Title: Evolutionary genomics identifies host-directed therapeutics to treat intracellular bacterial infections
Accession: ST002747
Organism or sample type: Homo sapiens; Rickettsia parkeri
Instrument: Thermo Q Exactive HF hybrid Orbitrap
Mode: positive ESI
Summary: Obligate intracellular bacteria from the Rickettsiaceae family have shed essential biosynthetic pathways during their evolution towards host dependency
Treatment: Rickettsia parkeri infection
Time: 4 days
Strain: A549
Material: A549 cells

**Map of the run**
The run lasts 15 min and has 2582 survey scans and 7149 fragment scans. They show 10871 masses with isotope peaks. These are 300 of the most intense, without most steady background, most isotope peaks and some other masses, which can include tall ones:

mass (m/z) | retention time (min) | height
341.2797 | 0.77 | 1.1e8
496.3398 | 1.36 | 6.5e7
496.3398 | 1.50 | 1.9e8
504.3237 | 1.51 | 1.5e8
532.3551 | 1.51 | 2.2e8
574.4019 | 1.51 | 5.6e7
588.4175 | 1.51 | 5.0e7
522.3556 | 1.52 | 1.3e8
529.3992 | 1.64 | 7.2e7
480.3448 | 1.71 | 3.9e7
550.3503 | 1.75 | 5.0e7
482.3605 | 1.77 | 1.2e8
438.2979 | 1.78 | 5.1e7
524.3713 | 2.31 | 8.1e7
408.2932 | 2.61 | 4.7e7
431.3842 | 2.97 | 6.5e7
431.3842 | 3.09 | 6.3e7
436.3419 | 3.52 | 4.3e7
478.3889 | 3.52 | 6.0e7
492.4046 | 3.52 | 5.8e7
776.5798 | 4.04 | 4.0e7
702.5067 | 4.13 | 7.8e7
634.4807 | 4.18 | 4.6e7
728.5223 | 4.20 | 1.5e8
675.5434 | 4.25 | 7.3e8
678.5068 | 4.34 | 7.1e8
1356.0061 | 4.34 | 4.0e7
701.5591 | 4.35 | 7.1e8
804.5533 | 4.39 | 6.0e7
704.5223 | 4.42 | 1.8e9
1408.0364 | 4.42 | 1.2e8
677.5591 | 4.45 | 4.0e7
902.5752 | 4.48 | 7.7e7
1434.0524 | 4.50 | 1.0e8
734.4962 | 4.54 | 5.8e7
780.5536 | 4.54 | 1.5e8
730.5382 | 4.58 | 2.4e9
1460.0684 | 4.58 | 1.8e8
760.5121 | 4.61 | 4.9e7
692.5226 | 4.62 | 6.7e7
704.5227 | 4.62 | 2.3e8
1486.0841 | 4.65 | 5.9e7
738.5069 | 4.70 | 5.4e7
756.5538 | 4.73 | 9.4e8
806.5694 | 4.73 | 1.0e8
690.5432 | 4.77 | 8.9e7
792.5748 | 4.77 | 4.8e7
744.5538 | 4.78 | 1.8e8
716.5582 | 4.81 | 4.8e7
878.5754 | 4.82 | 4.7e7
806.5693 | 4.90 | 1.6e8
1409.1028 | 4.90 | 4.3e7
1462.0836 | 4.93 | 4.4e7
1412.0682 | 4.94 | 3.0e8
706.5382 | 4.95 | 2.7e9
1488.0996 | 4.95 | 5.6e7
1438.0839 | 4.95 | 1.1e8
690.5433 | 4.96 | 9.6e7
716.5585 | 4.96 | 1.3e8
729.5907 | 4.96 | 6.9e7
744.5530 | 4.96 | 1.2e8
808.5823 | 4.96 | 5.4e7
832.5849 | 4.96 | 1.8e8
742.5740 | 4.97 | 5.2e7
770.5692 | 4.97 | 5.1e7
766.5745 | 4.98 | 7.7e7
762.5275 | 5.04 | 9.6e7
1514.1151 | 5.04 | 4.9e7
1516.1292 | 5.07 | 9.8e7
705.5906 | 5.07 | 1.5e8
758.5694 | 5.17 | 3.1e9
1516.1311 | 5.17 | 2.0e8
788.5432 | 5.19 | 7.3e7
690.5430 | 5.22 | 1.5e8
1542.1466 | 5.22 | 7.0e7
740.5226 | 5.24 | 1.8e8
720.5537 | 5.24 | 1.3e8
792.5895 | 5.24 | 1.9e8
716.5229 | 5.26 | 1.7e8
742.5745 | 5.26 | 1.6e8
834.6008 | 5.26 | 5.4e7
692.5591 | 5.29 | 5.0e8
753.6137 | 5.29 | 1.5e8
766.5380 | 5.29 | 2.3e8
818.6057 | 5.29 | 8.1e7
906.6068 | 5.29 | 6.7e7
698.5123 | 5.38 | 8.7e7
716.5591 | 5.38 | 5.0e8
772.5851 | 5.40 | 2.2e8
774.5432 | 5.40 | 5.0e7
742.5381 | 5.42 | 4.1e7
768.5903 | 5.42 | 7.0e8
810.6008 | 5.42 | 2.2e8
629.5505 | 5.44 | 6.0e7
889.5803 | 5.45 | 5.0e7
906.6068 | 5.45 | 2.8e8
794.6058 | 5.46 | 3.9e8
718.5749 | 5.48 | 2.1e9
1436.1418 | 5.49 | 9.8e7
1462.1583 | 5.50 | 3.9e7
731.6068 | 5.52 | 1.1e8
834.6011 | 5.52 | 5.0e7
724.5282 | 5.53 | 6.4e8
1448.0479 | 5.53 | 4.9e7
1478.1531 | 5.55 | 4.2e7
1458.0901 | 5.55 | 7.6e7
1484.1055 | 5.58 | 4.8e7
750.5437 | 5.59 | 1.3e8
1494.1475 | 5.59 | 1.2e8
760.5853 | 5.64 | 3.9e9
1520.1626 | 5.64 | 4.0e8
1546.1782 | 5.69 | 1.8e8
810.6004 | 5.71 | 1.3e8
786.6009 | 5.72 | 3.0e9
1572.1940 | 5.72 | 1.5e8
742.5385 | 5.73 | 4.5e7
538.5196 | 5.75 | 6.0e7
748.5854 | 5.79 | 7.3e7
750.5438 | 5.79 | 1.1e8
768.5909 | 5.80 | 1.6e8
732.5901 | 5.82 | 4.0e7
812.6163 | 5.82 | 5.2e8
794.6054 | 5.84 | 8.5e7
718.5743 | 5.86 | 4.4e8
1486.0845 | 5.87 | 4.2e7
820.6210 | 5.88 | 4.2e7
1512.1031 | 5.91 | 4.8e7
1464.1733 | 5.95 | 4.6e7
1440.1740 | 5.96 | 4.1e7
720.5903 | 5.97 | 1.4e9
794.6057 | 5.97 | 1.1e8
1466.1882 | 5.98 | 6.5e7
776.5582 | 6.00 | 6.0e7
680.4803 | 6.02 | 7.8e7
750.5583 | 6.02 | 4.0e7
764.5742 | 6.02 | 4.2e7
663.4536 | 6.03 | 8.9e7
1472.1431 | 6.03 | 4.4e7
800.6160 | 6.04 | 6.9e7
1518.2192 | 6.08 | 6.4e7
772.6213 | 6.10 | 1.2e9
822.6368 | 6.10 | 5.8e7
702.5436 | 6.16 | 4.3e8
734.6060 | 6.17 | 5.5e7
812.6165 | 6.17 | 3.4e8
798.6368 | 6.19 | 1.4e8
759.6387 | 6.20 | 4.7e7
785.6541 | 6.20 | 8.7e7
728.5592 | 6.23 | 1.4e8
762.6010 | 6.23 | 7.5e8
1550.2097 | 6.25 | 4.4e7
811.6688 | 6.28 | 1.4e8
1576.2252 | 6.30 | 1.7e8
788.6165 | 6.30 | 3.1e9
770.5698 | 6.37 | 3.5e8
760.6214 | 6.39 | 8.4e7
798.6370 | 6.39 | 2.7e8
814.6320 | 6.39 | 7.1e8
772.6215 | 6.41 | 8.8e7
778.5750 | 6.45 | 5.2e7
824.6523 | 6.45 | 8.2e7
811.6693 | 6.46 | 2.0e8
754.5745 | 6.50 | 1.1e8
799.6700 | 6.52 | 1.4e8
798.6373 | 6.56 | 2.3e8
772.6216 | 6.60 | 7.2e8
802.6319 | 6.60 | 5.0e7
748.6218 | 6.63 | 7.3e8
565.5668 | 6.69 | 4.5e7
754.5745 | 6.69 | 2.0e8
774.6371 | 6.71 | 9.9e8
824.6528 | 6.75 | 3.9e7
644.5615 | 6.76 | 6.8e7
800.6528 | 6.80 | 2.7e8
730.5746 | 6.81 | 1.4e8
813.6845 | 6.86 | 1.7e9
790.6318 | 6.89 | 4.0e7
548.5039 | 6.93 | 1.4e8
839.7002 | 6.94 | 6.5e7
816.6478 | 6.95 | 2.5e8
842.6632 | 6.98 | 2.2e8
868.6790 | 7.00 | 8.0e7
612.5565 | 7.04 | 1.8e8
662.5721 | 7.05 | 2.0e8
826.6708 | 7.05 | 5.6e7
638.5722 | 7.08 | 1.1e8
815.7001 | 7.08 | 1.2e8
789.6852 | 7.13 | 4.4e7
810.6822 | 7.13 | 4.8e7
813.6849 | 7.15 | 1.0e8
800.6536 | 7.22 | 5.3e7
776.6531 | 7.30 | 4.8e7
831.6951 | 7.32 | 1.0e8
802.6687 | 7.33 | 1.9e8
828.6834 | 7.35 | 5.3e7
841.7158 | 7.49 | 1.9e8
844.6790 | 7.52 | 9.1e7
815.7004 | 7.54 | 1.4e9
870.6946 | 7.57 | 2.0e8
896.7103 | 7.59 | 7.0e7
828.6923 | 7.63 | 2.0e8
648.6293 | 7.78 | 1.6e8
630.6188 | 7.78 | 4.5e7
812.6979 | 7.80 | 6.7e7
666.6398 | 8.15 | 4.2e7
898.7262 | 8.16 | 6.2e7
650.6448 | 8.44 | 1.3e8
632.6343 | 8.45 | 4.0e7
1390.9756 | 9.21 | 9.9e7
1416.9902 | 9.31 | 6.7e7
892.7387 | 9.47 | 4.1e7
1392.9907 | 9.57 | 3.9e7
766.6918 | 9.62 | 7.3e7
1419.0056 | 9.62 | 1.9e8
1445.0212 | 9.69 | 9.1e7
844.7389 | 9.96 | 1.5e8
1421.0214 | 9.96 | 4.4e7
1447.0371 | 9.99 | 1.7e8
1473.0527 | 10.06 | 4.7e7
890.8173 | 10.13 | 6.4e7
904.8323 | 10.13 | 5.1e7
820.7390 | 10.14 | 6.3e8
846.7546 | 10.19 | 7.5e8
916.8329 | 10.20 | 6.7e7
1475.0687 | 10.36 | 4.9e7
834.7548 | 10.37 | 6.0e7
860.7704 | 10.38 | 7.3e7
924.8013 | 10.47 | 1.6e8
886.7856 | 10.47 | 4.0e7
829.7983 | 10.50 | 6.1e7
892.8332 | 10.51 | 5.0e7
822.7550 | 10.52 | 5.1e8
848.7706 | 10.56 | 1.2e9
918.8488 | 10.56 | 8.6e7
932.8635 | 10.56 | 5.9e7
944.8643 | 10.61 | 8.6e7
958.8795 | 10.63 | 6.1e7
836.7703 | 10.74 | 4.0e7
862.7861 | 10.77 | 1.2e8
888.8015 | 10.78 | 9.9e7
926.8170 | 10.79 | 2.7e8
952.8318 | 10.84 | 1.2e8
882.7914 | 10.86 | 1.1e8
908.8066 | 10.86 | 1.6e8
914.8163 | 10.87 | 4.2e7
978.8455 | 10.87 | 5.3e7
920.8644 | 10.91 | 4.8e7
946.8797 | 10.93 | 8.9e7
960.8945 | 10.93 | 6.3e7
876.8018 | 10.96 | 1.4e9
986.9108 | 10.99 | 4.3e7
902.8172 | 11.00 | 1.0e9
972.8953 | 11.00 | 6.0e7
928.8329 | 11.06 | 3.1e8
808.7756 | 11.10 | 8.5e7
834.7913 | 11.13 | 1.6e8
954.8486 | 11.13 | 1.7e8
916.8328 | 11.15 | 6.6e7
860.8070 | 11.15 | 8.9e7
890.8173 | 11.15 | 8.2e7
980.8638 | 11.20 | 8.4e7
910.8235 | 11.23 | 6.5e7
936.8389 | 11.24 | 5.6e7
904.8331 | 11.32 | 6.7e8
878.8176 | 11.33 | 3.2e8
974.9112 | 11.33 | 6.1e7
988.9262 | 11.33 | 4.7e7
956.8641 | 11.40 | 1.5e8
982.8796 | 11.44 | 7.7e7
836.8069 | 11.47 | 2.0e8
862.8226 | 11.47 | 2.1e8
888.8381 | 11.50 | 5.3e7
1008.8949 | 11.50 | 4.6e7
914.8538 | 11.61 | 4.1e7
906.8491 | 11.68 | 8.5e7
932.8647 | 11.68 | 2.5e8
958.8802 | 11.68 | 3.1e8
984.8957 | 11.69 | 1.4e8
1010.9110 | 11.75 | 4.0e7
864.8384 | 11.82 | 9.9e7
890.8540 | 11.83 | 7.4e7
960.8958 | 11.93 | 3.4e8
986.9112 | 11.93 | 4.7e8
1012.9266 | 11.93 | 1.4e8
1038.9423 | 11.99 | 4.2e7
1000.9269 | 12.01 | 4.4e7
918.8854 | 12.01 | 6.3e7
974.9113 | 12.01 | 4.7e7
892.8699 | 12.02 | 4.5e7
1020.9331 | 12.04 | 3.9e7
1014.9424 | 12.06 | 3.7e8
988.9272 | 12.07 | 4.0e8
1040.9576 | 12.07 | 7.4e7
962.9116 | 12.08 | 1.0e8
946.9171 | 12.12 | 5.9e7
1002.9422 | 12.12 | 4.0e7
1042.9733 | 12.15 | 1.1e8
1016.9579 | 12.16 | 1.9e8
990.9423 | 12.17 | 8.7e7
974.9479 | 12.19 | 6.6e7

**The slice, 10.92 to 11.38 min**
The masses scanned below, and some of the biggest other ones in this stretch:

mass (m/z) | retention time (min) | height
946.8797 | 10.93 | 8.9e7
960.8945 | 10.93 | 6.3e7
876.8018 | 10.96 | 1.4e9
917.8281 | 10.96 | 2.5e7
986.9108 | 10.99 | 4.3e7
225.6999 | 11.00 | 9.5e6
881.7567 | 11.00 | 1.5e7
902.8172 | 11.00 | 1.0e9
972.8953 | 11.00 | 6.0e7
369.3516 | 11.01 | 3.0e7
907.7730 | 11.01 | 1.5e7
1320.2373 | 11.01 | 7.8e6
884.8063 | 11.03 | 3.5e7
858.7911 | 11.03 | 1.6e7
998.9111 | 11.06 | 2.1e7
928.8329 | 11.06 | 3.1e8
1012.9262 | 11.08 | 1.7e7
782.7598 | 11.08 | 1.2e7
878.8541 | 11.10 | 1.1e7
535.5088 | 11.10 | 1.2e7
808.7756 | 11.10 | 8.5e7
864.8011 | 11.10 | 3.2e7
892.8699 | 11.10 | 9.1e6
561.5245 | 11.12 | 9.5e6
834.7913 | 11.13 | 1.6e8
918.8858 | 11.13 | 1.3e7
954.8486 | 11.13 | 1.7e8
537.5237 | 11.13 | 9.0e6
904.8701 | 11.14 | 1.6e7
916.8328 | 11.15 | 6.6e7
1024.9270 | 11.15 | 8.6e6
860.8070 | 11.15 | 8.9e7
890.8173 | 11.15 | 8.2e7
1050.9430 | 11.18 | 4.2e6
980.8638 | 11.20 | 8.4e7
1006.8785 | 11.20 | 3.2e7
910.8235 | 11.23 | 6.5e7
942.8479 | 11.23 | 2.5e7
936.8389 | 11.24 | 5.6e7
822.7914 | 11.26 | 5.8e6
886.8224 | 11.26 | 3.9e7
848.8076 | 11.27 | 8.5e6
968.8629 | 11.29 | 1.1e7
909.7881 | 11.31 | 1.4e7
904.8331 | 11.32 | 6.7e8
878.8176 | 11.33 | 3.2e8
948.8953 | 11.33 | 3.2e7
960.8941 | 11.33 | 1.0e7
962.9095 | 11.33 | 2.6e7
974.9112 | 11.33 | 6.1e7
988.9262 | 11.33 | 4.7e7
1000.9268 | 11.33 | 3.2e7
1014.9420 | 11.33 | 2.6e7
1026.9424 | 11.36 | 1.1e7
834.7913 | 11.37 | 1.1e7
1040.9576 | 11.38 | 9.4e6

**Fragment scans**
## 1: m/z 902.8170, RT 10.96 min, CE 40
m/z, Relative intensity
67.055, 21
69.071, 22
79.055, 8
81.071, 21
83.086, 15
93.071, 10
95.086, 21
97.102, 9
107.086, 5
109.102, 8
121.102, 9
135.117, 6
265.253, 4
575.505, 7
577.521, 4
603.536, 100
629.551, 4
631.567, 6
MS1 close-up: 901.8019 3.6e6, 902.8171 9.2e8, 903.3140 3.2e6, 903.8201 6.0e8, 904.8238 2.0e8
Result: Lipid: TG 54:3 (C57H104O6, [M+NH4]+). Sum composition; the individual chains are not resolved.
Peak formulas, by exact mass: 575.505 C37H67O4+; 135.117 C10H15+; 121.102 C9H13+; 109.102 C8H13+; 107.086 C8H11+; 97.102 C7H13+; 95.086 C7H11+; 93.071 C7H9+; 83.086 C6H11+; 81.071 C6H9+; 79.055 C6H7+; 69.071 C5H9+; 67.055 C5H7+

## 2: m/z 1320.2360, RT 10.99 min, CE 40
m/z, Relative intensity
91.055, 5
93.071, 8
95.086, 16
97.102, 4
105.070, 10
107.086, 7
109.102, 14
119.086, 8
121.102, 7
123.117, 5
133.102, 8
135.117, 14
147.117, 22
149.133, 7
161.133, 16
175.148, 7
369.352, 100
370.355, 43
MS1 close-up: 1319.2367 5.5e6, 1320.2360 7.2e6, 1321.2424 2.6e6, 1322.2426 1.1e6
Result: Fragments with one fitting formula: 133.102 C10H13+, 123.117 C9H15+, 121.102 C9H13+, 119.086 C9H11+, 109.102 C8H13+, 107.086 C8H11+, 105.070 C8H9+, 95.086 C7H11+, 93.071 C7H9+, 91.055 C7H7+.

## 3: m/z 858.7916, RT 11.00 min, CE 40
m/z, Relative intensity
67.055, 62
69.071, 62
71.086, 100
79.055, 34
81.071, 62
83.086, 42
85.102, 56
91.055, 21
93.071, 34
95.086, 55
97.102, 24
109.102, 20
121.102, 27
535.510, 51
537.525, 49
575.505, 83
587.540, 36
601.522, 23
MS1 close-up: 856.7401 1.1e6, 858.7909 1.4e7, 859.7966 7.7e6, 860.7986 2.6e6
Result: Tentative composition C55H104NO5+.
Peak formulas, by exact mass: 601.522 C39H69O4+; 121.102 C9H13+; 109.102 C8H13+; 97.102 C7H13+; 95.086 C7H11+; 93.071 C7H9+; 91.055 C7H7+; 85.102 C6H13+; 83.086 C6H11+; 81.071 C6H9+; 79.055 C6H7+; 71.086 C5H11+; 69.071 C5H9+; 67.055 C5H7+

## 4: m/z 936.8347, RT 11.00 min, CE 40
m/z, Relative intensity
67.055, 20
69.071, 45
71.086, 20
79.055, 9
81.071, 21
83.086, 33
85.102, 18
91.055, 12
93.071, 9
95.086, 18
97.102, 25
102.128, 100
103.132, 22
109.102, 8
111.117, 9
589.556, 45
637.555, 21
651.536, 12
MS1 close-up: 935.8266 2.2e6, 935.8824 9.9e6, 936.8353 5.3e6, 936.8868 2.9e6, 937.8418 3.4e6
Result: Tentative composition C61H110NO5+.
Peak formulas, by exact mass: 111.117 C8H15+; 109.102 C8H13+; 97.102 C7H13+; 95.086 C7H11+; 93.071 C7H9+; 91.055 C7H7+; 85.102 C6H13+; 83.086 C6H11+; 81.071 C6H9+; 79.055 C6H7+; 71.086 C5H11+; 69.071 C5H9+; 67.055 C5H7+

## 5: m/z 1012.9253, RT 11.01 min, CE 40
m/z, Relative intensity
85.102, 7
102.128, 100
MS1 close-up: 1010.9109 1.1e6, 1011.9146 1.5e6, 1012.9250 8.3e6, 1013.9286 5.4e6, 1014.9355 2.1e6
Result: Tentative composition C65H122NO6+. Likely class: Glycerolipids.
Peak formulas, by exact mass: 85.102 C6H13+

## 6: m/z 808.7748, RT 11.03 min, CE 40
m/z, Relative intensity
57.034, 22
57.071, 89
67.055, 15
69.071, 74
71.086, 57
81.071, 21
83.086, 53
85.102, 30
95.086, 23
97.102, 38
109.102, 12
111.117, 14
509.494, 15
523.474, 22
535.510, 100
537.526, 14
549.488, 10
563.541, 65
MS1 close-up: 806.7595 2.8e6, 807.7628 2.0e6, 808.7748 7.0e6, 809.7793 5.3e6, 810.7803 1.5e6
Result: The ion is C51H102NO5+.
Peak formulas, by exact mass: 537.526 C35H69O3+; 111.117 C8H15+; 109.102 C8H13+; 97.102 C7H13+; 95.086 C7H11+; 85.102 C6H13+; 83.086 C6H11+; 81.071 C6H9+; 71.086 C5H11+; 69.071 C5H9+; 67.055 C5H7+; 57.071 C4H9+; 57.034 C3H5O+

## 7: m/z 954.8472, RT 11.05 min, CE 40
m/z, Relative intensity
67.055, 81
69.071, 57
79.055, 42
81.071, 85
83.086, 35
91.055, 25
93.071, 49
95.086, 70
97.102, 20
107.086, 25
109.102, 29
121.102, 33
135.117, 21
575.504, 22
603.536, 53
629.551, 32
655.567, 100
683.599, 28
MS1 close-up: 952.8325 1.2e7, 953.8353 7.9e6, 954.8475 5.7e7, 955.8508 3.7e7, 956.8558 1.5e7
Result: The ion is C61H112NO6+.
Peak formulas, by exact mass: 135.117 C10H15+; 121.102 C9H13+; 109.102 C8H13+; 107.086 C8H11+; 97.102 C7H13+; 95.086 C7H11+; 93.071 C7H9+; 91.055 C7H7+; 83.086 C6H11+; 81.071 C6H9+; 79.055 C6H7+; 69.071 C5H9+; 67.055 C5H7+

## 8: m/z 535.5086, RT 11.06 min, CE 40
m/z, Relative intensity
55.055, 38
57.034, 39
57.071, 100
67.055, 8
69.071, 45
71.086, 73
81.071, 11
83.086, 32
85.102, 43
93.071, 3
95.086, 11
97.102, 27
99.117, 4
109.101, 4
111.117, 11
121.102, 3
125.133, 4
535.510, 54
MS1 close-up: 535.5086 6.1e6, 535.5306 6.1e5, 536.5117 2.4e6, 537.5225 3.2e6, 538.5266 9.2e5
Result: Fragments with one fitting formula: 111.117 C8H15+, 97.102 C7H13+, 95.086 C7H11+, 85.102 C6H13+, 83.086 C6H11+, 81.071 C6H9+, 71.086 C5H11+, 69.071 C5H9+, 67.055 C5H7+.

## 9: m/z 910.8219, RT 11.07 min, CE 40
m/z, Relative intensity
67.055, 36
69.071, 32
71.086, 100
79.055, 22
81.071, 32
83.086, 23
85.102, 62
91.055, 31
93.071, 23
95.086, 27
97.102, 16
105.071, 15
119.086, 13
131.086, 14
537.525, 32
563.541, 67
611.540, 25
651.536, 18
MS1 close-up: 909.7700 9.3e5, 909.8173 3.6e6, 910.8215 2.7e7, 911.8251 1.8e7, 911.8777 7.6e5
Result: Tentative composition C59H108NO5+.
Peak formulas, by exact mass: 131.086 C10H11+; 119.086 C9H11+; 105.071 C8H9+; 97.102 C7H13+; 95.086 C7H11+; 93.071 C7H9+; 91.055 C7H7+; 85.102 C6H13+; 83.086 C6H11+; 81.071 C6H9+; 79.055 C6H7+; 71.086 C5H11+; 69.071 C5H9+; 67.055 C5H7+

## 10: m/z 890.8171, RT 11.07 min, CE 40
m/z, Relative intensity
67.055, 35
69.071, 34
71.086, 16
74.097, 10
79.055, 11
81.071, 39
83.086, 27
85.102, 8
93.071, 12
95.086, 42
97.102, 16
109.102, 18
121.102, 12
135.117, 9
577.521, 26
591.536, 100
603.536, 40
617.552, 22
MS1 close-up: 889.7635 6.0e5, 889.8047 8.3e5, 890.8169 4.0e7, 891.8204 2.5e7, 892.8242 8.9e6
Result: The ion is C56H108NO6+.
Peak formulas, by exact mass: 135.117 C10H15+; 121.102 C9H13+; 109.102 C8H13+; 97.102 C7H13+; 95.086 C7H11+; 93.071 C7H9+; 85.102 C6H13+; 83.086 C6H11+; 81.071 C6H9+; 79.055 C6H7+; 71.086 C5H11+; 69.071 C5H9+; 67.055 C5H7+

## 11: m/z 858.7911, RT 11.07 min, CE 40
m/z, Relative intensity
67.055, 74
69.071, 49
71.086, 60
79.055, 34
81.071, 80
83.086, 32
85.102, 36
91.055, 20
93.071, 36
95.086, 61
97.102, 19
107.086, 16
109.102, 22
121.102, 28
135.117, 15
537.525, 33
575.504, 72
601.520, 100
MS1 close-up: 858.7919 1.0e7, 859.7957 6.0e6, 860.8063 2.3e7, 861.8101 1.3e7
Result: Tentative composition C55H104NO5+. A better scan would help confirm this.
Peak formulas, by exact mass: 135.117 C10H15+; 121.102 C9H13+; 109.102 C8H13+; 107.086 C8H11+; 97.102 C7H13+; 95.086 C7H11+; 93.071 C7H9+; 91.055 C7H7+; 85.102 C6H13+; 83.086 C6H11+; 81.071 C6H9+; 79.055 C6H7+; 71.086 C5H11+; 69.071 C5H9+; 67.055 C5H7+

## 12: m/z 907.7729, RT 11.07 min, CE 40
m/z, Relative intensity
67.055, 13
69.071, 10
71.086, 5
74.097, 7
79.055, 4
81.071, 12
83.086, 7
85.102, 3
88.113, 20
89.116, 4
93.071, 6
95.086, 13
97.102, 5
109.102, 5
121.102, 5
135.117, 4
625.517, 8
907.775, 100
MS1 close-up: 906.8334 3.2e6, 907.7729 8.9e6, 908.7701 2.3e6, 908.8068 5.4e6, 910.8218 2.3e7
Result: Appears at about the same time as scan 1, and the two masses fit one molecule, C57H104O6, as [M+NH4]+ there and [M+Na]+ here. The ion is then C57H104NaO6+.
Peak formulas, by exact mass: 907.775 C57H104NaO6+ (precursor); 135.117 C10H15+; 121.102 C9H13+; 109.102 C8H13+; 97.102 C7H13+; 95.086 C7H11+; 93.071 C7H9+; 85.102 C6H13+; 83.086 C6H11+; 81.071 C6H9+; 79.055 C6H7+; 71.086 C5H11+; 69.071 C5H9+; 67.055 C5H7+

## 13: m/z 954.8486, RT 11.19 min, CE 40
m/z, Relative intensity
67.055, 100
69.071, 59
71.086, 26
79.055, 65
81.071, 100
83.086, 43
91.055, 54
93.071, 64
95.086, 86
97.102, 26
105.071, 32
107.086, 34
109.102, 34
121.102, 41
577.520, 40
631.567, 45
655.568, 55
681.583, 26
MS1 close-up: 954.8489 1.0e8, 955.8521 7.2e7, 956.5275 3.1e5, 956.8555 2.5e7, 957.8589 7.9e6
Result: triacylglycerol; TG 58:5; C61H108O6; [M+NH4]+. Only the total of carbons and double bonds is known.
Peak formulas, by exact mass: 121.102 C9H13+; 109.102 C8H13+; 107.086 C8H11+; 105.071 C8H9+; 97.102 C7H13+; 95.086 C7H11+; 93.071 C7H9+; 91.055 C7H7+; 83.086 C6H11+; 81.071 C6H9+; 79.055 C6H7+; 71.086 C5H11+; 69.071 C5H9+; 67.055 C5H7+

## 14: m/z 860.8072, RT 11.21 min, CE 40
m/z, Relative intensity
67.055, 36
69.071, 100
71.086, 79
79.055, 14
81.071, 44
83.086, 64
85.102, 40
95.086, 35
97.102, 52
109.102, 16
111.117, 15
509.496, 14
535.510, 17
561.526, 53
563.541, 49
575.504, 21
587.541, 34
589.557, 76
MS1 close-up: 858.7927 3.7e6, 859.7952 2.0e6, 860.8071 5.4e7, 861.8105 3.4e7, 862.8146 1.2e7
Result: C55H106NO5+; most likely C55H102O5 as [M+NH4]+. No structure assigned. Likely class: Glycerolipids.
Peak formulas, by exact mass: 561.526 C37H69O3+; 509.496 C33H65O3+; 111.117 C8H15+; 109.102 C8H13+; 97.102 C7H13+; 95.086 C7H11+; 85.102 C6H13+; 83.086 C6H11+; 81.071 C6H9+; 79.055 C6H7+; 71.086 C5H11+; 69.071 C5H9+; 67.055 C5H7+

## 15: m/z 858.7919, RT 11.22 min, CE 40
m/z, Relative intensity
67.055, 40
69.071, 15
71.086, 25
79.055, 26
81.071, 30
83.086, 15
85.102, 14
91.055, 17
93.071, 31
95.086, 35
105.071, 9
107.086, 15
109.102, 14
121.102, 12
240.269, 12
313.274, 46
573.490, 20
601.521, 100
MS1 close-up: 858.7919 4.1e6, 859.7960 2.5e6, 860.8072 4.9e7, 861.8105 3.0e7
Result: Tentative composition C55H104NO5+. A better scan would help confirm this.
Peak formulas, by exact mass: 573.490 C37H65O4+; 121.102 C9H13+; 109.102 C8H13+; 107.086 C8H11+; 105.071 C8H9+; 95.086 C7H11+; 93.071 C7H9+; 91.055 C7H7+; 85.102 C6H13+; 83.086 C6H11+; 81.071 C6H9+; 79.055 C6H7+; 71.086 C5H11+; 69.071 C5H9+; 67.055 C5H7+

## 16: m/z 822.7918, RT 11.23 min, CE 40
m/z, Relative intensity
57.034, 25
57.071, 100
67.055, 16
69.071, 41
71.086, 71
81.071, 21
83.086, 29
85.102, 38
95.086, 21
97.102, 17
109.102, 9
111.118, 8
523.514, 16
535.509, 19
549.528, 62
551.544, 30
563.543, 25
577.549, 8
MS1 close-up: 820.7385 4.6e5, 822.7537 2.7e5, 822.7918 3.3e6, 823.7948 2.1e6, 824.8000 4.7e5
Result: Tentative composition C52H104NO5+.
Peak formulas, by exact mass: 563.543 C37H71O3+; 551.544 C36H71O3+; 549.528 C36H69O3+; 111.118 C8H15+; 109.102 C8H13+; 97.102 C7H13+; 95.086 C7H11+; 85.102 C6H13+; 83.086 C6H11+; 81.071 C6H9+; 71.086 C5H11+; 69.071 C5H9+; 67.055 C5H7+; 57.071 C4H9+; 57.034 C3H5O+

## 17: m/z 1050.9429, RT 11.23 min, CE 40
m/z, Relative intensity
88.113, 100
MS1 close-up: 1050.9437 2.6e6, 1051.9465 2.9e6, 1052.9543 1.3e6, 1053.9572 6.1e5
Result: Tentative composition C68H124NO6+.

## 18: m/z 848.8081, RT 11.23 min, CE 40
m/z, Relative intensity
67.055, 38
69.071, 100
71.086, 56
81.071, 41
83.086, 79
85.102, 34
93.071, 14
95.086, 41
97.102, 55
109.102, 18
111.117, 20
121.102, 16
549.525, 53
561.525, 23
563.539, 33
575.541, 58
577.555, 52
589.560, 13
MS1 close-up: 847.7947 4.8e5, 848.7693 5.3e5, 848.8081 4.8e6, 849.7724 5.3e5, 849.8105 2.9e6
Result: Tentative composition C54H106NO5+.
Peak formulas, by exact mass: 589.560 C39H73O3+; 121.102 C9H13+; 111.117 C8H15+; 109.102 C8H13+; 97.102 C7H13+; 95.086 C7H11+; 93.071 C7H9+; 85.102 C6H13+; 83.086 C6H11+; 81.071 C6H9+; 71.086 C5H11+; 69.071 C5H9+; 67.055 C5H7+

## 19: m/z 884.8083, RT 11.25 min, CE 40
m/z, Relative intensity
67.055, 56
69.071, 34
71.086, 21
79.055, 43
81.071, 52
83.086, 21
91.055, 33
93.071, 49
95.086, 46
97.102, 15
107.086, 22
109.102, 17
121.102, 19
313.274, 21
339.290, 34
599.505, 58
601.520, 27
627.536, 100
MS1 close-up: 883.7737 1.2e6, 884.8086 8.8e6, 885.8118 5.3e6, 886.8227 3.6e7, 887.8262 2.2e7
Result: Tentative composition C57H106NO5+. A better scan would help confirm this.
Peak formulas, by exact mass: 121.102 C9H13+; 109.102 C8H13+; 107.086 C8H11+; 97.102 C7H13+; 95.086 C7H11+; 93.071 C7H9+; 91.055 C7H7+; 83.086 C6H11+; 81.071 C6H9+; 79.055 C6H7+; 71.086 C5H11+; 69.071 C5H9+; 67.055 C5H7+

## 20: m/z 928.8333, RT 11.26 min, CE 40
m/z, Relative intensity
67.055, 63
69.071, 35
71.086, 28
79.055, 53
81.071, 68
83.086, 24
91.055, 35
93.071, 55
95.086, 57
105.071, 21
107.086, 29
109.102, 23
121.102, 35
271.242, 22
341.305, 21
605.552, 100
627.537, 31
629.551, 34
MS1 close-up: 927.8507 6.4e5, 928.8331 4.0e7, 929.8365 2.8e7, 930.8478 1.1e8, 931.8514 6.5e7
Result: Lipid: TG 56:4 (C59H106O6, [M+NH4]+).
Peak formulas, by exact mass: 627.537 C41H71O4+; 121.102 C9H13+; 109.102 C8H13+; 107.086 C8H11+; 105.071 C8H9+; 95.086 C7H11+; 93.071 C7H9+; 91.055 C7H7+; 83.086 C6H11+; 81.071 C6H9+; 79.055 C6H7+; 71.086 C5H11+; 69.071 C5H9+; 67.055 C5H7+

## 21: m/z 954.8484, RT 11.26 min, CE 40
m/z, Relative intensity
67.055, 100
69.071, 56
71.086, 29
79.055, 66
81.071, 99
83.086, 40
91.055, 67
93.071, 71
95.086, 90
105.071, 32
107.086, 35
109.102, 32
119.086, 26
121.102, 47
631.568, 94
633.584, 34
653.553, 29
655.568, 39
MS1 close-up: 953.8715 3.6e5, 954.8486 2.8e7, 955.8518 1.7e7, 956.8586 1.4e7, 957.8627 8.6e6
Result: triacylglycerol; TG 58:5; C61H108O6; [M+NH4]+.
Peak formulas, by exact mass: 653.553 C43H73O4+; 633.584 C41H77O4+; 121.102 C9H13+; 119.086 C9H11+; 109.102 C8H13+; 107.086 C8H11+; 105.071 C8H9+; 95.086 C7H11+; 93.071 C7H9+; 91.055 C7H7+; 83.086 C6H11+; 81.071 C6H9+; 79.055 C6H7+; 71.086 C5H11+; 69.071 C5H9+; 67.055 C5H7+

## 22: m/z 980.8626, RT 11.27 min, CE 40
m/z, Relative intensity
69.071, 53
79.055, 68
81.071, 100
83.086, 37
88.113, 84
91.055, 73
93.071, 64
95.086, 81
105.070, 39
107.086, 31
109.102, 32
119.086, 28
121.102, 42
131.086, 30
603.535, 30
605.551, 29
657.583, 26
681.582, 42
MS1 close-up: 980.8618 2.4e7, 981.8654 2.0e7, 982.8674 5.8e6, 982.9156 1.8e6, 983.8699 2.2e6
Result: The ion is C63H114NO6+.
Peak formulas, by exact mass: 131.086 C10H11+; 121.102 C9H13+; 119.086 C9H11+; 109.102 C8H13+; 107.086 C8H11+; 105.070 C8H9+; 95.086 C7H11+; 93.071 C7H9+; 91.055 C7H7+; 83.086 C6H11+; 81.071 C6H9+; 79.055 C6H7+; 69.071 C5H9+

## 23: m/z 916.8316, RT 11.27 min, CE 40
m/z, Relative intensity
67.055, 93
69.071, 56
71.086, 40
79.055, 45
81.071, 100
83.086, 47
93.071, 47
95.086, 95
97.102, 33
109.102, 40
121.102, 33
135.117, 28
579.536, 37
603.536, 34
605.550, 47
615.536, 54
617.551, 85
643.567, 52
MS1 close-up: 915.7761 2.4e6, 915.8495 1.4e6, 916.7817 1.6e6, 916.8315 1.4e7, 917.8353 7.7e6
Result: The ion is C58H110NO6+.
Peak formulas, by exact mass: 135.117 C10H15+; 121.102 C9H13+; 109.102 C8H13+; 97.102 C7H13+; 95.086 C7H11+; 93.071 C7H9+; 83.086 C6H11+; 81.071 C6H9+; 79.055 C6H7+; 71.086 C5H11+; 69.071 C5H9+; 67.055 C5H7+

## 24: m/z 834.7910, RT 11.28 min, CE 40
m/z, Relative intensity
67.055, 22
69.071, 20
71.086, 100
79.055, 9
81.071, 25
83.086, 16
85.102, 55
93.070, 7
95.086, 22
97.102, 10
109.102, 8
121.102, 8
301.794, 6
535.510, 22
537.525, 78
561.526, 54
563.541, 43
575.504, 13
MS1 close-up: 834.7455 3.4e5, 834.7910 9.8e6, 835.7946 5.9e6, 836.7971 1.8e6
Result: C53H104NO5+; most likely C53H100O5 as [M+NH4]+. No structure assigned.
Peak formulas, by exact mass: 561.526 C37H69O3+; 121.102 C9H13+; 109.102 C8H13+; 97.102 C7H13+; 95.086 C7H11+; 93.070 C7H9+; 85.102 C6H13+; 83.086 C6H11+; 81.071 C6H9+; 79.055 C6H7+; 71.086 C5H11+; 69.071 C5H9+; 67.055 C5H7+

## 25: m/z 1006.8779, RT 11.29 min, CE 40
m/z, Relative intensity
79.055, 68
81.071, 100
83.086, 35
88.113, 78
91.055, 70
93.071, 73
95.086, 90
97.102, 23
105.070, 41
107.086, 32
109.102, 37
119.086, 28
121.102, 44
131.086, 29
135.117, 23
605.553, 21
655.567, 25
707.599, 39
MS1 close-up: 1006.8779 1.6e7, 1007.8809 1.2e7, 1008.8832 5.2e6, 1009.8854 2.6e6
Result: The ion is C65H116NO6+. Likely class: Glycerolipids.
Peak formulas, by exact mass: 605.553 C39H73O4+; 135.117 C10H15+; 131.086 C10H11+; 121.102 C9H13+; 119.086 C9H11+; 109.102 C8H13+; 107.086 C8H11+; 105.070 C8H9+; 97.102 C7H13+; 95.086 C7H11+; 93.071 C7H9+; 91.055 C7H7+; 83.086 C6H11+; 81.071 C6H9+; 79.055 C6H7+

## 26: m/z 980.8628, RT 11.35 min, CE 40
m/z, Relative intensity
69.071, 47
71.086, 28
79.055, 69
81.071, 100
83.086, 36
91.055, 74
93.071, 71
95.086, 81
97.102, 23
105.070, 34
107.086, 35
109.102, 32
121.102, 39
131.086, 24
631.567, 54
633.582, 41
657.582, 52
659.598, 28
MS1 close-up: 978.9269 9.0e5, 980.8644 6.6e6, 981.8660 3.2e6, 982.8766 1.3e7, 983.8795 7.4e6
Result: Tentative composition C63H114NO6+.
Peak formulas, by exact mass: 131.086 C10H11+; 121.102 C9H13+; 109.102 C8H13+; 107.086 C8H11+; 105.070 C8H9+; 97.102 C7H13+; 95.086 C7H11+; 93.071 C7H9+; 91.055 C7H7+; 83.086 C6H11+; 81.071 C6H9+; 79.055 C6H7+; 71.086 C5H11+; 69.071 C5H9+

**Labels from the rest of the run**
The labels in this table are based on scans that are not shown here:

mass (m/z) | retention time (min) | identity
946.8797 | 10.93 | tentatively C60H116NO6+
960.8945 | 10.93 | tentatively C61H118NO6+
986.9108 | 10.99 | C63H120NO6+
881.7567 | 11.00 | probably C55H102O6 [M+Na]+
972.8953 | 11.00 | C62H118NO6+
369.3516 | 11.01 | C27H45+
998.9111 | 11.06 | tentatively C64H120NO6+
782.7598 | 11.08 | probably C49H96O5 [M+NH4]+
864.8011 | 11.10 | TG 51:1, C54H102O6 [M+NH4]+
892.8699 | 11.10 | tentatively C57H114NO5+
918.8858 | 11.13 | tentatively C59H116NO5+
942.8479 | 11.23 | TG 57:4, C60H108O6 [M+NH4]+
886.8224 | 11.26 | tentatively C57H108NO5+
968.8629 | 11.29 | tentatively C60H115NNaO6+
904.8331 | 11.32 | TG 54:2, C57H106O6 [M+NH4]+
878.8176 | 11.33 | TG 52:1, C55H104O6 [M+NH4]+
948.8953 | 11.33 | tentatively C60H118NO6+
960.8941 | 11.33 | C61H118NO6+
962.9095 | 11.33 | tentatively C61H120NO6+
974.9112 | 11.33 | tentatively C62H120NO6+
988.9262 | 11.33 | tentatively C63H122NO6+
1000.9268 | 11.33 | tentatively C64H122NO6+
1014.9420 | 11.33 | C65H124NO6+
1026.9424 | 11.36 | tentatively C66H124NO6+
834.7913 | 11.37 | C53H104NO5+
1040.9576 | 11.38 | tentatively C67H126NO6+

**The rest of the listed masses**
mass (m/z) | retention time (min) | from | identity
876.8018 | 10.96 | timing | probably [M+NH4]+ of the molecule that gives 881.7567 (C55H102O6)
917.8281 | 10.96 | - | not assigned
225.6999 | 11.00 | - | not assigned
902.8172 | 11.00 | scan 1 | TG 54:3, C57H104O6 [M+NH4]+
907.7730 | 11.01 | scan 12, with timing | probably [M+Na]+ of the molecule that gives 902.8172 (TG 54:3)
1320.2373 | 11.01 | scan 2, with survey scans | probably an isotope peak of 1319.2355
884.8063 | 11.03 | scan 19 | tentatively C57H106NO5+
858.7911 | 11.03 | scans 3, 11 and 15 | tentatively C55H104NO5+
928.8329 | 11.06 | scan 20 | TG 56:4, C59H106O6 [M+NH4]+
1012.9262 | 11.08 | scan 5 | tentatively C65H122NO6+
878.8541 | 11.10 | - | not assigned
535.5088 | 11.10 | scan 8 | not assigned
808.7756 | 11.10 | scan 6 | C51H102NO5+
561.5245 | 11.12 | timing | probably an in-source fragment of the molecule that gives 834.7913 (C53H100O5)
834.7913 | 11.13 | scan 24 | probably C53H100O5 [M+NH4]+
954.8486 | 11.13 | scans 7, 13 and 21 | TG 58:5, C61H108O6 [M+NH4]+
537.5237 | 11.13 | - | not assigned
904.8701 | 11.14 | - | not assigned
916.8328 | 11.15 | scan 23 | C58H110NO6+
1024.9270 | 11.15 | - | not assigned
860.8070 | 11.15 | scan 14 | probably C55H102O5 [M+NH4]+
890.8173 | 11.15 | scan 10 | C56H108NO6+
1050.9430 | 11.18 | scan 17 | tentatively C68H124NO6+
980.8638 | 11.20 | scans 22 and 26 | C63H114NO6+
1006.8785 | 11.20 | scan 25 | C65H116NO6+
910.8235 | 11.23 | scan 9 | tentatively C59H108NO5+
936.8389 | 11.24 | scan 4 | tentatively C61H110NO5+
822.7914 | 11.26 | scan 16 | tentatively C52H104NO5+
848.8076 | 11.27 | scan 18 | tentatively C54H106NO5+
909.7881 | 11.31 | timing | probably [M+Na]+ of the molecule that gives 904.8331 (TG 54:2)

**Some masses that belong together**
- At 11.00 min, 2 masses probably come from one molecule, TG 54:3 (C57H104O6): 902.8172 [M+NH4]+ and 907.7730 [M+Na]+.
- At 11.00 min, 2 masses probably come from one molecule, C55H102O6: 881.7567 [M+Na]+ and 876.8018 [M+NH4]+.
- At 11.13 min, 2 masses probably come from one molecule, C53H100O5: 834.7913 [M+NH4]+ and 561.5245 fragment.
- At 11.32 min, 2 masses probably come from one molecule, TG 54:2 (C57H106O6): 904.8331 [M+NH4]+ and 909.7881 [M+Na]+.